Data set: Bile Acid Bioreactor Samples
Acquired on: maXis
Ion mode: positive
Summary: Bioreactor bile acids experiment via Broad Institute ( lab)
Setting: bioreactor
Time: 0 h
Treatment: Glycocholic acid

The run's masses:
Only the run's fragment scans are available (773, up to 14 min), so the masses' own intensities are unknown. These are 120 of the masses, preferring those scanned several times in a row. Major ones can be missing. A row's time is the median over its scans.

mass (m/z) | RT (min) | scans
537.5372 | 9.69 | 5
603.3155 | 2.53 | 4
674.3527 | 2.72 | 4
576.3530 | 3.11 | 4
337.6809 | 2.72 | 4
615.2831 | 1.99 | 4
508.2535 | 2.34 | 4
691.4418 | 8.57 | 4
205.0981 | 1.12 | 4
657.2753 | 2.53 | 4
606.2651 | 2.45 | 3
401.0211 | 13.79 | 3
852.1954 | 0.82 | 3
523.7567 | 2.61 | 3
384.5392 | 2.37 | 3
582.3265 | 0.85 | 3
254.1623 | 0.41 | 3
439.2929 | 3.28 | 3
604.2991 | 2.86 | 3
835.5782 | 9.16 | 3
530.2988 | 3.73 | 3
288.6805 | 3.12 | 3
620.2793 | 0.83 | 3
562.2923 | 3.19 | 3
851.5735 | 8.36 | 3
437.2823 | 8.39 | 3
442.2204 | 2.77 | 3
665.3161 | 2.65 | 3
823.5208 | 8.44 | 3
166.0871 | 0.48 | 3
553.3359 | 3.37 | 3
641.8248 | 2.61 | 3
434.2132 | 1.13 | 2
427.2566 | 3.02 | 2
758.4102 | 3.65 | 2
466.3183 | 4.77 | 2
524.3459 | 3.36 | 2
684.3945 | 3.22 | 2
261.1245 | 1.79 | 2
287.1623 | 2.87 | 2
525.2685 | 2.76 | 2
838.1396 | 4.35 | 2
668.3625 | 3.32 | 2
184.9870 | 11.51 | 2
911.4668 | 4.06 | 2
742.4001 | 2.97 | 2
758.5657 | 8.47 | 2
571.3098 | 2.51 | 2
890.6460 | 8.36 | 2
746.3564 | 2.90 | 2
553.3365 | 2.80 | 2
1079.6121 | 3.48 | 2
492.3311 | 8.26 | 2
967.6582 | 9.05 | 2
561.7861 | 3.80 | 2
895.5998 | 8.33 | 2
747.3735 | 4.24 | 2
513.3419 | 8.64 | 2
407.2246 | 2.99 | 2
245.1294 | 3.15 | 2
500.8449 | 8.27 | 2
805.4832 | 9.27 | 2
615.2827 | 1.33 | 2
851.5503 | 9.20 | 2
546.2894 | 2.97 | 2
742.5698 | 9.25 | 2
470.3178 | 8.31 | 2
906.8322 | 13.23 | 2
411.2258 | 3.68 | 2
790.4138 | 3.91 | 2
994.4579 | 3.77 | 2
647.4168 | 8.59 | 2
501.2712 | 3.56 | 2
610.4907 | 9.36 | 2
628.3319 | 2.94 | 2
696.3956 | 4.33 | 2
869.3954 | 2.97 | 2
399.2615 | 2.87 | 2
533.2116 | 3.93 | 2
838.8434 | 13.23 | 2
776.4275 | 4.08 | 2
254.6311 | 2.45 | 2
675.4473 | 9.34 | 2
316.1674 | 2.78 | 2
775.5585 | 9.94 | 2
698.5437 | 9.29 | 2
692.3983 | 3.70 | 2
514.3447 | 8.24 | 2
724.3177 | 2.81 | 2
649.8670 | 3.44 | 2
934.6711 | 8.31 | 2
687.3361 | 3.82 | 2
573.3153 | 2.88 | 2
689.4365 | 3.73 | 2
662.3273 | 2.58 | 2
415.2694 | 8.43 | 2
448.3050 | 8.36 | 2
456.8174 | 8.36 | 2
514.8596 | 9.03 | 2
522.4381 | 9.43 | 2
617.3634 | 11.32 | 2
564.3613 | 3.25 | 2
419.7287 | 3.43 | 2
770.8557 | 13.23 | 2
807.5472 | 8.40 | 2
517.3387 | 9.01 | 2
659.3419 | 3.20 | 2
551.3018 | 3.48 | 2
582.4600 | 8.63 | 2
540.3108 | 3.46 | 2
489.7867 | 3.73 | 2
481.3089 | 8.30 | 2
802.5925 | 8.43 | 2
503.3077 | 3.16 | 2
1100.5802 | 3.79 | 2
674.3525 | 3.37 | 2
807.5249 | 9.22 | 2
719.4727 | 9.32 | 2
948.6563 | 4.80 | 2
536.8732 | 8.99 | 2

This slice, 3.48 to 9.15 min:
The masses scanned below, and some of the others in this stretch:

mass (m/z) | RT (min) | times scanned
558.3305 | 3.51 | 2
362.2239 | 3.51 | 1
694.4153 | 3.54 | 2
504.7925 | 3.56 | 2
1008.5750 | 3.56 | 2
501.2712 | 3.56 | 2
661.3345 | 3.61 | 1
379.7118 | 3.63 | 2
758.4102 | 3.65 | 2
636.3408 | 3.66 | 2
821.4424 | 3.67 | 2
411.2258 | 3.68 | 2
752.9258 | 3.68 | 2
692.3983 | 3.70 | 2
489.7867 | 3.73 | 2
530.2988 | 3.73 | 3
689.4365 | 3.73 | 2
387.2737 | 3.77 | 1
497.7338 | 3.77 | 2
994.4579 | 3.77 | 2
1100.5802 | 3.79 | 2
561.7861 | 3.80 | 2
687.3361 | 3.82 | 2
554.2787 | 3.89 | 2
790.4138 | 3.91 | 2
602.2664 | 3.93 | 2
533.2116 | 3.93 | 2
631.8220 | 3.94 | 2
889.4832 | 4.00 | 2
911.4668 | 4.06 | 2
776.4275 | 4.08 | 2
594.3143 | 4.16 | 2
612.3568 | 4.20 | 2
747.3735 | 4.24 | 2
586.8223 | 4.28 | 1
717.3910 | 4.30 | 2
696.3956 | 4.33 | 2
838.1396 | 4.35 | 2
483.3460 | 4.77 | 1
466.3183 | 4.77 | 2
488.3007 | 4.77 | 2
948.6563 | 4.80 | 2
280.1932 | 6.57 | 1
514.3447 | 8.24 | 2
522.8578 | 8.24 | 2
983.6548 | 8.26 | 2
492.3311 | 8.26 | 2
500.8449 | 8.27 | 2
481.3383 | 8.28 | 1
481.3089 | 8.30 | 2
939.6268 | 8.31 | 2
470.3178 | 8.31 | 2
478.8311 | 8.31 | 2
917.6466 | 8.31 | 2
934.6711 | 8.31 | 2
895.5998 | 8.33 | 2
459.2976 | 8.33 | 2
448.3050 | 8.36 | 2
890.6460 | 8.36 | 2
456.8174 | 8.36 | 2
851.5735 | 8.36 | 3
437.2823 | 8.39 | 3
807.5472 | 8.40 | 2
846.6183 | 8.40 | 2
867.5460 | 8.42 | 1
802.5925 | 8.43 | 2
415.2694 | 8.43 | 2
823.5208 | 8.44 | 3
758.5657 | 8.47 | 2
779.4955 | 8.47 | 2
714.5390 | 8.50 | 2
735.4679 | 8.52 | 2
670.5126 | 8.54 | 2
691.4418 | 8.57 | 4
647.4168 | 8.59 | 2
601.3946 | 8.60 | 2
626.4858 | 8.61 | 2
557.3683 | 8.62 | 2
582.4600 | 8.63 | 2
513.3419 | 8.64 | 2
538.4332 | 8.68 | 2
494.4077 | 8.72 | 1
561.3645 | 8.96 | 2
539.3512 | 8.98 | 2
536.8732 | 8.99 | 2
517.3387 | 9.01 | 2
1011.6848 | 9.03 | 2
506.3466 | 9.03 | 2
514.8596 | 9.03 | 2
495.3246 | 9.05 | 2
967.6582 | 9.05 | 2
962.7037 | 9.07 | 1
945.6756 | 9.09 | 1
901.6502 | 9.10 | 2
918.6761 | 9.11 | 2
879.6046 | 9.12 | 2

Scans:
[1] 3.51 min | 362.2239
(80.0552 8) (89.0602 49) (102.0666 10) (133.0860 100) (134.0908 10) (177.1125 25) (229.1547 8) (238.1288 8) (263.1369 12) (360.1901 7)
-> Low-mass fragments fit 89.0602 C4H9O2+. No formula scored well. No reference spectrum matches.

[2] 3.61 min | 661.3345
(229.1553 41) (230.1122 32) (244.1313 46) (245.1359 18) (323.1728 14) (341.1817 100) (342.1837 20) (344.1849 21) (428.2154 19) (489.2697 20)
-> No formula scored well. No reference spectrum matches.

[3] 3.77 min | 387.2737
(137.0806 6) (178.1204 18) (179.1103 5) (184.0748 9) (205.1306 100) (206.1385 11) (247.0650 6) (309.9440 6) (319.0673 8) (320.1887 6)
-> The ion is C20H36N4NaO2+. A better scan would help confirm this.

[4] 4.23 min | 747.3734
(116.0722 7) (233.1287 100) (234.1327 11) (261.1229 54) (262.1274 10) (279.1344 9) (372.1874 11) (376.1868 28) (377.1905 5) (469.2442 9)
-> Likely formula C39H50N6O9 ([M+H]+, ion C39H51N6O9+). Class: Polypeptides.

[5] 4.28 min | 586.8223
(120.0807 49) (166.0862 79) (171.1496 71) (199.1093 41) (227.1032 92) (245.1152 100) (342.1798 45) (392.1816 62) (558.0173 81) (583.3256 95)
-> No formula scored well. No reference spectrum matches.

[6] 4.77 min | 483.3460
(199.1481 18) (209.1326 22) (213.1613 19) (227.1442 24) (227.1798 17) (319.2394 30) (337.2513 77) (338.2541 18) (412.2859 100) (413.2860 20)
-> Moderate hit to glycocholic acid, C1CC(O)CC2CC(O)C3C(CC(O)C4(C)C(C(C)CCC(=O)NCC(=O)O)CCC34)C12C; C26H43NO6 as [M+NH4]+. The formula is firmer than the structure. (Lipids and lipid-like molecules > Steroids and steroid derivatives)

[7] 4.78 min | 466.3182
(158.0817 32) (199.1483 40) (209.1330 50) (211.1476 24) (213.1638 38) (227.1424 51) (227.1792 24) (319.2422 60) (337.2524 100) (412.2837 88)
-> Appears at about the same time as scan 6, and the two masses fit one molecule, C26H43NO6, as [M+NH4]+ there and [M+H]+ here. C26H43NO6, seen as [M+H]+. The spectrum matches glycocholic acid, CC(CCC(=O)NCC(=O)O)C1CCC2C3C(O)CC4CC(O)CCC4(C)C3CC(O)C12C (MSI level 2). Class: Steroids and steroid derivatives.

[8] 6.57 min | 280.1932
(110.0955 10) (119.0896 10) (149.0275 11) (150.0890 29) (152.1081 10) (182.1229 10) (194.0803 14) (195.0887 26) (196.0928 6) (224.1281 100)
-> Losses from the precursor: C4H8 to 224.1281. Likely formula C16H25NO3 ([M+H]+, ion C16H26NO3+).

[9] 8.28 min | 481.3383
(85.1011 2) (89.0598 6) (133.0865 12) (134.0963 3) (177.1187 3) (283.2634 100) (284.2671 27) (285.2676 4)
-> Low-mass fragments fit 89.0598 C4H9O2+. Formula candidates: C25H45N4O5+, score 0.12. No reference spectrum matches.

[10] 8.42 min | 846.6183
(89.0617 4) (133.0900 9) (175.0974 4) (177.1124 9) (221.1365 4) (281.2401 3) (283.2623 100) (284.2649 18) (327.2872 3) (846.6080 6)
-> [M+NH4]+ of C42H84O15; probably CCCCCCCCCCCCCCCC(=O)OCCOCCOCCOCCOCCOCCOCCOCCOCCOCCOCCOCCOCCO or a near isomer. Class: Fatty Acyls.

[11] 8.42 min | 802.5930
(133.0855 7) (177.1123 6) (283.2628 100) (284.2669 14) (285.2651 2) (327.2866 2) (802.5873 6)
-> [M+NH4]+ of C40H80O14; probably CCCCCCCCCCCCCCCC(=O)OCCOCCOCCOCCOCCOCCOCCOCCOCCOCCOCCOCCO or a near isomer. Class: Fatty Acyls.

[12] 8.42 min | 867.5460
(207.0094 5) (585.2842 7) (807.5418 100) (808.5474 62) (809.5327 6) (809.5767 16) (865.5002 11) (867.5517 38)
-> Comes out with scan 10, and the two masses fit one molecule, C42H84O15, as [M+NH4]+ there and [M+K]+ here. So this ion is probably C42H84KO15+.

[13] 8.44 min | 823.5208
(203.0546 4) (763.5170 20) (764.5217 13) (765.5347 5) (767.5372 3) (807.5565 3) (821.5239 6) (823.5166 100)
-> Elutes with scan 11, and the two masses fit one molecule, C40H80O14, as [M+NH4]+ there and [M+K]+ here. That would make the ion C40H80KO14+.

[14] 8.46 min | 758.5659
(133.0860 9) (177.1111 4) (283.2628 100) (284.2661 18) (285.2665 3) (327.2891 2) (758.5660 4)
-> [M+NH4]+ of C38H76O13; probably CCCCCCCCCCCCCCCC(=O)OCCOCCOCCOCCOCCOCCOCCOCCOCCOCCOCCO or a near isomer. Class: Fatty Acyls.

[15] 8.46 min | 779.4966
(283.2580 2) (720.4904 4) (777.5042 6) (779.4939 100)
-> Appears at about the same time as scan 14, and together they fit one molecule, C38H76O13, as [M+NH4]+ there and [M+K]+ here. That would make the ion C38H76KO13+.

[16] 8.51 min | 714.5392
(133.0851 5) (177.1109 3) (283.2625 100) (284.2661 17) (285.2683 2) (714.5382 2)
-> [M+NH4]+ of C36H72O12; probably CCCCCCCCCCCCCCCC(=O)OCCOCCOCCOCCOCCOCCOCCOCCOCCOCCO or a near isomer. Class: Fatty Acyls.

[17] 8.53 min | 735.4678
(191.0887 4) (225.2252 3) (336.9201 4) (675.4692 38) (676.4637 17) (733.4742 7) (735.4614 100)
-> Comes out with scan 16, and together they fit one molecule, C36H72O12, as [M+NH4]+ there and [M+K]+ here. So this ion is probably C36H72KO12+.

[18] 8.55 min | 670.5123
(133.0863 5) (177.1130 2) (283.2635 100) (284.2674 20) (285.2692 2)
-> [M+NH4]+ of C34H68O11; probably CCCCCCCCCCCCCCCC(=O)OCCOCCOCCOCCOCCOCCOCCOCCOCCO or a near isomer. Class: Fatty Acyls.

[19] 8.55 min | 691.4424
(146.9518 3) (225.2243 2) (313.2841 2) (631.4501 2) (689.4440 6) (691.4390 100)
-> Elutes with scan 18, and together they fit one molecule, C34H68O11, as [M+NH4]+ there and [M+K]+ here. The ion is then C34H68KO11+.

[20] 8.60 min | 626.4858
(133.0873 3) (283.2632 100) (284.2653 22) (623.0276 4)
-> Tentatively CCCCCCCCCCCCCCCC(=O)OCCOCCOCCOCCOCCOCCOCCOCCO or a related isomer (C32H64O10, [M+NH4]+). Class: Fatty Acyls.

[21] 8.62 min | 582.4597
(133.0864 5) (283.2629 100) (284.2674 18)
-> [M+NH4]+ of C30H60O9; probably CCCCCCCCCCCCCCCC(=O)OCCOCCOCCOCCOCCOCCOCCO or a near isomer. Class: Fatty Acyls.

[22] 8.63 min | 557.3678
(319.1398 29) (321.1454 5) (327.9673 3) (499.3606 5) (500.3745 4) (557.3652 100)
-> Tentatively CCCCCCCCCCCCCCCC(=O)OCCOCCOCCOCCOCCOCC(=O)O or a related isomer (C28H54O9, [M+Na]+). A better scan would help confirm this.

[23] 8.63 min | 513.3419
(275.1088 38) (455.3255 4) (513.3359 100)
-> [M+Na]+ of C26H50O8; probably CCCCCCCCCCCCCCCC(=O)OCCOCCOCCOCCOCC(=O)O or a near isomer. Class: Carboxylic acids and derivatives.

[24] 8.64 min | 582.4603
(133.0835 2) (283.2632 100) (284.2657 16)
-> [M+NH4]+ of C30H60O9; probably CCCCCCCCCCCCCCCC(=O)OCCOCCOCCOCCOCCOCCOCCO or a near isomer. Class: Fatty Acyls.

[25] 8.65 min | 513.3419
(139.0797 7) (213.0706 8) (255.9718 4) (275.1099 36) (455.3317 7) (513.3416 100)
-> [M+Na]+ of C26H50O8; probably CCCCCCCCCCCCCCCC(=O)OCCOCCOCCOCCOCC(=O)O or a near isomer. A better scan would help confirm this.

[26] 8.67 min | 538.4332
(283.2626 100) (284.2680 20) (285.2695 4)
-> [M+NH4]+ of C28H56O8; probably CCCCCCCCCCCCCCCC(=O)OCCOCCOCCOCCOCCOCCO or a near isomer. Class: Fatty Acyls.

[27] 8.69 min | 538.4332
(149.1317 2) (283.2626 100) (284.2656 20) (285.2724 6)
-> [M+NH4]+ of C28H56O8; probably CCCCCCCCCCCCCCCC(=O)OCCOCCOCCOCCOCCOCCO or a near isomer. Class: Fatty Acyls.

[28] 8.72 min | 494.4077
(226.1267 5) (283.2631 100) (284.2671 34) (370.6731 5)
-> The ion is C26H56NO7+. A better scan would help confirm this. Some main peaks are unassigned, so the spectrum may be mixed.

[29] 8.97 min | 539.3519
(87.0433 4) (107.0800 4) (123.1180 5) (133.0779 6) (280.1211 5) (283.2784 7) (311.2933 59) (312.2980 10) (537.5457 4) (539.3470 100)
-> Low-mass fragments fit 123.1180 C9H15+, 107.0800 C3H11N2O2+, 87.0433 C4H7O2+. No formula scored well. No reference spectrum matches.

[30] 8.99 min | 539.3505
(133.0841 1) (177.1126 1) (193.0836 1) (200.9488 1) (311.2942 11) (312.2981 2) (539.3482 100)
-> No formula scored well. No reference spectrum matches.

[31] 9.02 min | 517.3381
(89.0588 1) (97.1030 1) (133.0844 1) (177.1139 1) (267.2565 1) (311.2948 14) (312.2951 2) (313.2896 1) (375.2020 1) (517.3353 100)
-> Low-mass fragments fit 97.1030 C7H13+, 89.0588 C4H9O2+. No formula scored well. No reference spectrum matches.

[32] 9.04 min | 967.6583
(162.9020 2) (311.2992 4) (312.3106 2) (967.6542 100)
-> Ion formula probably C48H96NaO17+. This ion alone may not settle the call.

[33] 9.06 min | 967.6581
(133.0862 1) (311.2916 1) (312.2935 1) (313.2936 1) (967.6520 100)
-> Ion formula probably C48H96NaO17+. This ion alone may not settle the call.

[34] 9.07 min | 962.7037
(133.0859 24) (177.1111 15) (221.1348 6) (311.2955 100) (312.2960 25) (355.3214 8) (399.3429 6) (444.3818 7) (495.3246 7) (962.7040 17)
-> Likely formula C48H96O17 ([M+NH4]+, ion C48H100NO17+).
Possible structures for C48H96O17 [M+NH4]+ (probability):
  CCCCCCCCCCCCCCCCCC(=O)OCCOCCOCCOCCOCCOCCOCCOCCOCCOCCOCCOCCOCCOCCOCCO (in silico), p=0.16
  not listed, p=0.84

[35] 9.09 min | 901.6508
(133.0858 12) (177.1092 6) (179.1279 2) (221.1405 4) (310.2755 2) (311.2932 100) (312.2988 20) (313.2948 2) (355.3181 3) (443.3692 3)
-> Ion formula probably C46H93O16+.
Possible structures for C46H92O16 [M+H]+ (probability):
  CCCCCCCCCCCCCCCCCC(=O)OCCOCCOCCOCCOCCOCCOCCOCCOCCOCCOCCOCCOCCOCCO, p=0.49
  not listed, p=0.51

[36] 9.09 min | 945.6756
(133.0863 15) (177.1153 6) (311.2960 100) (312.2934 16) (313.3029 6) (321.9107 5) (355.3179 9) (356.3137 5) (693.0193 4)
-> Comes out with scan 34, and together they fit one molecule, C48H96O17, as [M+NH4]+ there and [M+H]+ here. The ion is then C48H97O17+.
Possible structures for C48H96O17 [M+H]+ (probability):
  CCCCCCCCCCCCCCCCCC(=O)OCCOCCOCCOCCOCCOCCOCCOCCOCCOCCOCCOCCOCCOCCOCCO (in silico), p=0.19
  not listed, p=0.81

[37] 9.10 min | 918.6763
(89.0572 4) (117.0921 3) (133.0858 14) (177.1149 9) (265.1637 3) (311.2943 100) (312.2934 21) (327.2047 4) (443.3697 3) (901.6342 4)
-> Tentatively CCCCCCCCCCCCCCCCCC(=O)OCCOCCOCCOCCOCCOCCOCCOCCOCCOCCOCCOCCOCCOCCO or a related isomer (C46H92O16, [M+NH4]+). Class: Fatty Acyls.

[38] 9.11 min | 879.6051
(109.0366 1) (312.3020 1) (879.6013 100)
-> Likely formula C44H88O15 ([M+Na]+, ion C44H88NaO15+). This ion alone may not settle the call.

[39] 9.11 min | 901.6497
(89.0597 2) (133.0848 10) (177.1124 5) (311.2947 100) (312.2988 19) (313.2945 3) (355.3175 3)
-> Appears at about the same time as scan 37, and together they fit one molecule, C46H92O16, as [M+NH4]+ there and [M+H]+ here. So this ion is probably C46H93O16+.
Possible structures for C46H92O16 [M+H]+ (probability):
  CCCCCCCCCCCCCCCCCC(=O)OCCOCCOCCOCCOCCOCCOCCOCCOCCOCCOCCOCCOCCOCCO, p=0.49
  not listed, p=0.51

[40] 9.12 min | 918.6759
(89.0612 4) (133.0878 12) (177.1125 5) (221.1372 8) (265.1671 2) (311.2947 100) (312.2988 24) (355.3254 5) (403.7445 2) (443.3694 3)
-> Tentatively CCCCCCCCCCCCCCCCCC(=O)OCCOCCOCCOCCOCCOCCOCCOCCOCCOCCOCCOCCOCCOCCO or a related isomer (C46H92O16, [M+NH4]+).

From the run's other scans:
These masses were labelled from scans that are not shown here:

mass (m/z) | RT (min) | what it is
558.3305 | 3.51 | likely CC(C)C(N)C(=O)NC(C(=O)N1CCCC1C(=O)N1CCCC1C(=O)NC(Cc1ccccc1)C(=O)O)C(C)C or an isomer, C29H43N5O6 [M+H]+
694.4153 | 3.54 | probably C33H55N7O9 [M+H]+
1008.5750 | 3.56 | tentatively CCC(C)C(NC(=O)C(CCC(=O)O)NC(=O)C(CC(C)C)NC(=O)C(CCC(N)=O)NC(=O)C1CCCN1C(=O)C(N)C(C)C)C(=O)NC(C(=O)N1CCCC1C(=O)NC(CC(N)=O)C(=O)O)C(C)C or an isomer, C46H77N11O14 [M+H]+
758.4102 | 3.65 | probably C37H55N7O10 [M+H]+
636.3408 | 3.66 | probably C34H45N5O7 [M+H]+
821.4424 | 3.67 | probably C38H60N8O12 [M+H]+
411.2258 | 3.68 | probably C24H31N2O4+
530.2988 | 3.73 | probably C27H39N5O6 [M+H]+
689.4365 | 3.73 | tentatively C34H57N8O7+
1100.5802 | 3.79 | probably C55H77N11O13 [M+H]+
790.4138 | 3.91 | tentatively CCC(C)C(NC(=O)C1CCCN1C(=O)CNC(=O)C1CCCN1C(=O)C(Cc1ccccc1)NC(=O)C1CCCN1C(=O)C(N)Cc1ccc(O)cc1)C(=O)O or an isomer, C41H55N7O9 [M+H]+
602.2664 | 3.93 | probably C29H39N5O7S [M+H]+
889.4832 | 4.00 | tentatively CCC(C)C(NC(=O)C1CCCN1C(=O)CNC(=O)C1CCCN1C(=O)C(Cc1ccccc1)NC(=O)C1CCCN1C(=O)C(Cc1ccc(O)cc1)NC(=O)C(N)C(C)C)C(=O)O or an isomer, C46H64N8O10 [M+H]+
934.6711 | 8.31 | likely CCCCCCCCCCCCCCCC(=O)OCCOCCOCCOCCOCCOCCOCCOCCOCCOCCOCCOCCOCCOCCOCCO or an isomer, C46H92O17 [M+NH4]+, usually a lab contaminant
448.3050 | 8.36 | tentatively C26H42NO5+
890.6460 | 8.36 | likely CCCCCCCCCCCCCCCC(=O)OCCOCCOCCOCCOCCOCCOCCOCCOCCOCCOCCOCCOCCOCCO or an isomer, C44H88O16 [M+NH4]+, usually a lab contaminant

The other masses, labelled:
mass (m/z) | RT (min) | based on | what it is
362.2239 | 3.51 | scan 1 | unlabelled
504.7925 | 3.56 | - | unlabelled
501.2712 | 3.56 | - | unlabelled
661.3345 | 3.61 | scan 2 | unlabelled
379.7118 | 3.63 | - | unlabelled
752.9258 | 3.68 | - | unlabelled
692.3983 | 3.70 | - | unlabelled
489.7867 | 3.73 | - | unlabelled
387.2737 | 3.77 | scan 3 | probably C20H36N4NaO2+
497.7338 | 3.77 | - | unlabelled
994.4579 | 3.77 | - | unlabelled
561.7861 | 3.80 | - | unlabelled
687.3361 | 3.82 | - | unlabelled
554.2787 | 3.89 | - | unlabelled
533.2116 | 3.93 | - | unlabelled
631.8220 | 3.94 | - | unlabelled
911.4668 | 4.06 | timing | probably [M+Na]+ of the molecule that gives 889.4832 (C46H64N8O10)
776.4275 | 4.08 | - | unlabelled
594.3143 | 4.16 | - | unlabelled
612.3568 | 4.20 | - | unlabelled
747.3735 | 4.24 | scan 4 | probably C39H50N6O9 [M+H]+
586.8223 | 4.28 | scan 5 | unlabelled
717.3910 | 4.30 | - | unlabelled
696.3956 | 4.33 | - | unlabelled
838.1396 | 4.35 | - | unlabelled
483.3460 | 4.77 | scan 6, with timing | probably [M+NH4]+ of the molecule that gives 466.3183 (putatively glycocholic acid)
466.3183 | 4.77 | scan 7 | putatively glycocholic acid, C26H43NO6 [M+H]+
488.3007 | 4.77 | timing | probably [M+Na]+ of the molecule that gives 466.3183 (putatively glycocholic acid)
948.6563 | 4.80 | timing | probably [2M+NH4]+ of the molecule that gives 466.3183 (putatively glycocholic acid)
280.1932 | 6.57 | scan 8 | probably C16H25NO3 [M+H]+
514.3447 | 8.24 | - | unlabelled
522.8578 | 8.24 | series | likely a PEG-type polymer or detergent, one of a series 44.026 Da apart in neutral mass
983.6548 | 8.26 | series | likely a PEG-type polymer or detergent, one of a series 44.026 Da apart in neutral mass
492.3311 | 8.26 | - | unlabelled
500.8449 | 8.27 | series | likely a PEG-type polymer or detergent, one of a series 44.026 Da apart in neutral mass
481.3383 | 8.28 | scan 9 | unlabelled
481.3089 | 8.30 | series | likely a PEG-type polymer or detergent, one of a series 44.026 Da apart in neutral mass
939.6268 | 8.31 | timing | probably [M+Na]+ of the molecule that gives 934.6711 (C46H92O17), usually a lab contaminant
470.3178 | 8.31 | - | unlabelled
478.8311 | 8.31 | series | likely a PEG-type polymer or detergent, one of a series 44.026 Da apart in neutral mass
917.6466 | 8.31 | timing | probably [M+H]+ of the molecule that gives 934.6711 (C46H92O17), usually a lab contaminant
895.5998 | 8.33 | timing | probably [M+Na]+ of the molecule that gives 890.6460 (C44H88O16), usually a lab contaminant
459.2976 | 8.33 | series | likely a PEG-type polymer or detergent, one of a series 44.026 Da apart in neutral mass
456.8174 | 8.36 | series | likely a PEG-type polymer or detergent, one of a series 44.026 Da apart in neutral mass
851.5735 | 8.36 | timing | probably [M+Na]+ of the molecule that gives 846.6183 (C42H84O15), usually a lab contaminant
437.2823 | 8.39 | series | likely a PEG-type polymer or detergent, one of a series 44.026 Da apart in neutral mass
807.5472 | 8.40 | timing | probably [M+Na]+ of the molecule that gives 802.5925 (C40H80O14), usually a lab contaminant
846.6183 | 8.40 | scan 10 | likely CCCCCCCCCCCCCCCC(=O)OCCOCCOCCOCCOCCOCCOCCOCCOCCOCCOCCOCCOCCO or an isomer, C42H84O15 [M+NH4]+, usually a lab contaminant
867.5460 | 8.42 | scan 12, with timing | probably [M+K]+ of the molecule that gives 846.6183 (C42H84O15), usually a lab contaminant
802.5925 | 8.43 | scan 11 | likely CCCCCCCCCCCCCCCC(=O)OCCOCCOCCOCCOCCOCCOCCOCCOCCOCCOCCOCCO or an isomer, C40H80O14 [M+NH4]+, usually a lab contaminant
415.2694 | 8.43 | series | likely a PEG-type polymer or detergent, one of a series 44.026 Da apart in neutral mass
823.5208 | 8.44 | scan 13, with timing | probably [M+K]+ of the molecule that gives 802.5925 (C40H80O14), usually a lab contaminant
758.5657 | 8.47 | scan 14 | likely CCCCCCCCCCCCCCCC(=O)OCCOCCOCCOCCOCCOCCOCCOCCOCCOCCOCCO or an isomer, C38H76O13 [M+NH4]+, usually a lab contaminant
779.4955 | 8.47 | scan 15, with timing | probably [M+K]+ of the molecule that gives 758.5657 (C38H76O13), usually a lab contaminant
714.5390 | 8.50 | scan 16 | likely CCCCCCCCCCCCCCCC(=O)OCCOCCOCCOCCOCCOCCOCCOCCOCCOCCO or an isomer, C36H72O12 [M+NH4]+, usually a lab contaminant
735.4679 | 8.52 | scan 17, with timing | probably [M+K]+ of the molecule that gives 714.5390 (C36H72O12), usually a lab contaminant
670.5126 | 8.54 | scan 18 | likely CCCCCCCCCCCCCCCC(=O)OCCOCCOCCOCCOCCOCCOCCOCCOCCO or an isomer, C34H68O11 [M+NH4]+, usually a lab contaminant
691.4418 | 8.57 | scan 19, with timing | probably [M+K]+ of the molecule that gives 670.5126 (C34H68O11), usually a lab contaminant
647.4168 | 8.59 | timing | probably [M+K]+ of the molecule that gives 626.4858 (C32H64O10), usually a lab contaminant
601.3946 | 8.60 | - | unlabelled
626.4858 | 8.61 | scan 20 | tentatively CCCCCCCCCCCCCCCC(=O)OCCOCCOCCOCCOCCOCCOCCOCCO or an isomer, C32H64O10 [M+NH4]+, usually a lab contaminant
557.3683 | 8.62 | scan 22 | tentatively CCCCCCCCCCCCCCCC(=O)OCCOCCOCCOCCOCCOCC(=O)O or an isomer, C28H54O9 [M+Na]+, usually a lab contaminant
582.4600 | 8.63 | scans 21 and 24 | likely CCCCCCCCCCCCCCCC(=O)OCCOCCOCCOCCOCCOCCOCCO or an isomer, C30H60O9 [M+NH4]+, usually a lab contaminant
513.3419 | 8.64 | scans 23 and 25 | likely CCCCCCCCCCCCCCCC(=O)OCCOCCOCCOCCOCC(=O)O or an isomer, C26H50O8 [M+Na]+, usually a lab contaminant
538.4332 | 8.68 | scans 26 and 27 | likely CCCCCCCCCCCCCCCC(=O)OCCOCCOCCOCCOCCOCCO or an isomer, C28H56O8 [M+NH4]+, usually a lab contaminant
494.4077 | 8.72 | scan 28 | probably C26H56NO7+ (the spectrum may be mixed), in a PEG-type series, so probably a contaminant
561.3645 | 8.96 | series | likely a PEG-type polymer or detergent, one of a series 44.026 Da apart in neutral mass
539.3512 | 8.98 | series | likely a PEG-type polymer or detergent, one of a series 44.026 Da apart in neutral mass
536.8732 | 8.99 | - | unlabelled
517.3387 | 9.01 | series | likely a PEG-type polymer or detergent, one of a series 44.026 Da apart in neutral mass
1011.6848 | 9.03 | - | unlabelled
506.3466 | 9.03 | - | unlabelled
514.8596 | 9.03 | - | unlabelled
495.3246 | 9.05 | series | likely a PEG-type polymer or detergent, one of a series 44.026 Da apart in neutral mass
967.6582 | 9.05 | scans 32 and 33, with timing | probably [M+Na]+ of the molecule that gives 945.6756 (C48H96O17)
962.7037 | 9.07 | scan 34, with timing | probably [M+NH4]+ of the molecule that gives 945.6756 (C48H96O17)
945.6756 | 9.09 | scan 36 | probably C48H96O17 [M+H]+
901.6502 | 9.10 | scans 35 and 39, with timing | probably [M+H]+ of the molecule that gives 918.6761 (C46H92O16), usually a lab contaminant
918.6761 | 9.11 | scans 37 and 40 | tentatively CCCCCCCCCCCCCCCCCC(=O)OCCOCCOCCOCCOCCOCCOCCOCCOCCOCCOCCOCCOCCOCCO or an isomer, C46H92O16 [M+NH4]+, usually a lab contaminant
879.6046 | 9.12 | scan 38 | probably C44H88O15 [M+Na]+

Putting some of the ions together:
- At 4.00 min, 2 masses probably come from one molecule, tentatively CCC(C)C(NC(=O)C1CCCN1C(=O)CNC(=O)C1CCCN1C(=O)C(Cc1ccccc1)NC(=O)C1CCCN1C(=O)C(Cc1ccc(O)cc1)NC(=O)C(N)C(C)C)C(=O)O or an isomer (C46H64N8O10): 889.4832 [M+H]+ and 911.4668 [M+Na]+.
- At 4.77 min, 4 masses probably come from one molecule, putatively glycocholic acid (C26H43NO6): 466.3183 [M+H]+, 488.3007 [M+Na]+, 483.3460 [M+NH4]+ and 948.6563 [2M+NH4]+.
- At 8.31 min, 3 masses probably come from one molecule, likely CCCCCCCCCCCCCCCC(=O)OCCOCCOCCOCCOCCOCCOCCOCCOCCOCCOCCOCCOCCOCCOCCO or an isomer (C46H92O17), usually a lab contaminant: 934.6711 [M+NH4]+, 917.6466 [M+H]+ and 939.6268 [M+Na]+.
- At 8.36 min, 2 masses probably come from one molecule, likely CCCCCCCCCCCCCCCC(=O)OCCOCCOCCOCCOCCOCCOCCOCCOCCOCCOCCOCCOCCOCCO or an isomer (C44H88O16), usually a lab contaminant: 890.6460 [M+NH4]+ and 895.5998 [M+Na]+.
- At 8.40 min, 3 masses probably come from one molecule, likely CCCCCCCCCCCCCCCC(=O)OCCOCCOCCOCCOCCOCCOCCOCCOCCOCCOCCOCCOCCO or an isomer (C42H84O15), usually a lab contaminant: 846.6183 [M+NH4]+, 851.5735 [M+Na]+ and 867.5460 [M+K]+.
- At 8.43 min, 3 masses probably come from one molecule, likely CCCCCCCCCCCCCCCC(=O)OCCOCCOCCOCCOCCOCCOCCOCCOCCOCCOCCOCCO or an isomer (C40H80O14), usually a lab contaminant: 802.5925 [M+NH4]+, 807.5472 [M+Na]+ and 823.5208 [M+K]+.
- At 8.47 min, 2 masses probably come from one molecule, likely CCCCCCCCCCCCCCCC(=O)OCCOCCOCCOCCOCCOCCOCCOCCOCCOCCOCCO or an isomer (C38H76O13), usually a lab contaminant: 758.5657 [M+NH4]+ and 779.4955 [M+K]+.
- At 8.50 min, 2 masses probably come from one molecule, likely CCCCCCCCCCCCCCCC(=O)OCCOCCOCCOCCOCCOCCOCCOCCOCCOCCO or an isomer (C36H72O12), usually a lab contaminant: 714.5390 [M+NH4]+ and 735.4679 [M+K]+.
- At 8.54 min, 2 masses probably come from one molecule, likely CCCCCCCCCCCCCCCC(=O)OCCOCCOCCOCCOCCOCCOCCOCCOCCO or an isomer (C34H68O11), usually a lab contaminant: 670.5126 [M+NH4]+ and 691.4418 [M+K]+.
- At 8.61 min, 2 masses probably come from one molecule, tentatively CCCCCCCCCCCCCCCC(=O)OCCOCCOCCOCCOCCOCCOCCOCCO or an isomer (C32H64O10), usually a lab contaminant: 626.4858 [M+NH4]+ and 647.4168 [M+K]+.
- At 9.09 min, 3 masses probably come from one molecule, C48H96O17: 945.6756 [M+H]+, 967.6582 [M+Na]+ and 962.7037 [M+NH4]+.
- At 9.11 min, 2 masses probably come from one molecule, tentatively CCCCCCCCCCCCCCCCCC(=O)OCCOCCOCCOCCOCCOCCOCCOCCOCCOCCOCCOCCOCCOCCO or an isomer (C46H92O16), usually a lab contaminant: 918.6761 [M+NH4]+ and 901.6502 [M+H]+.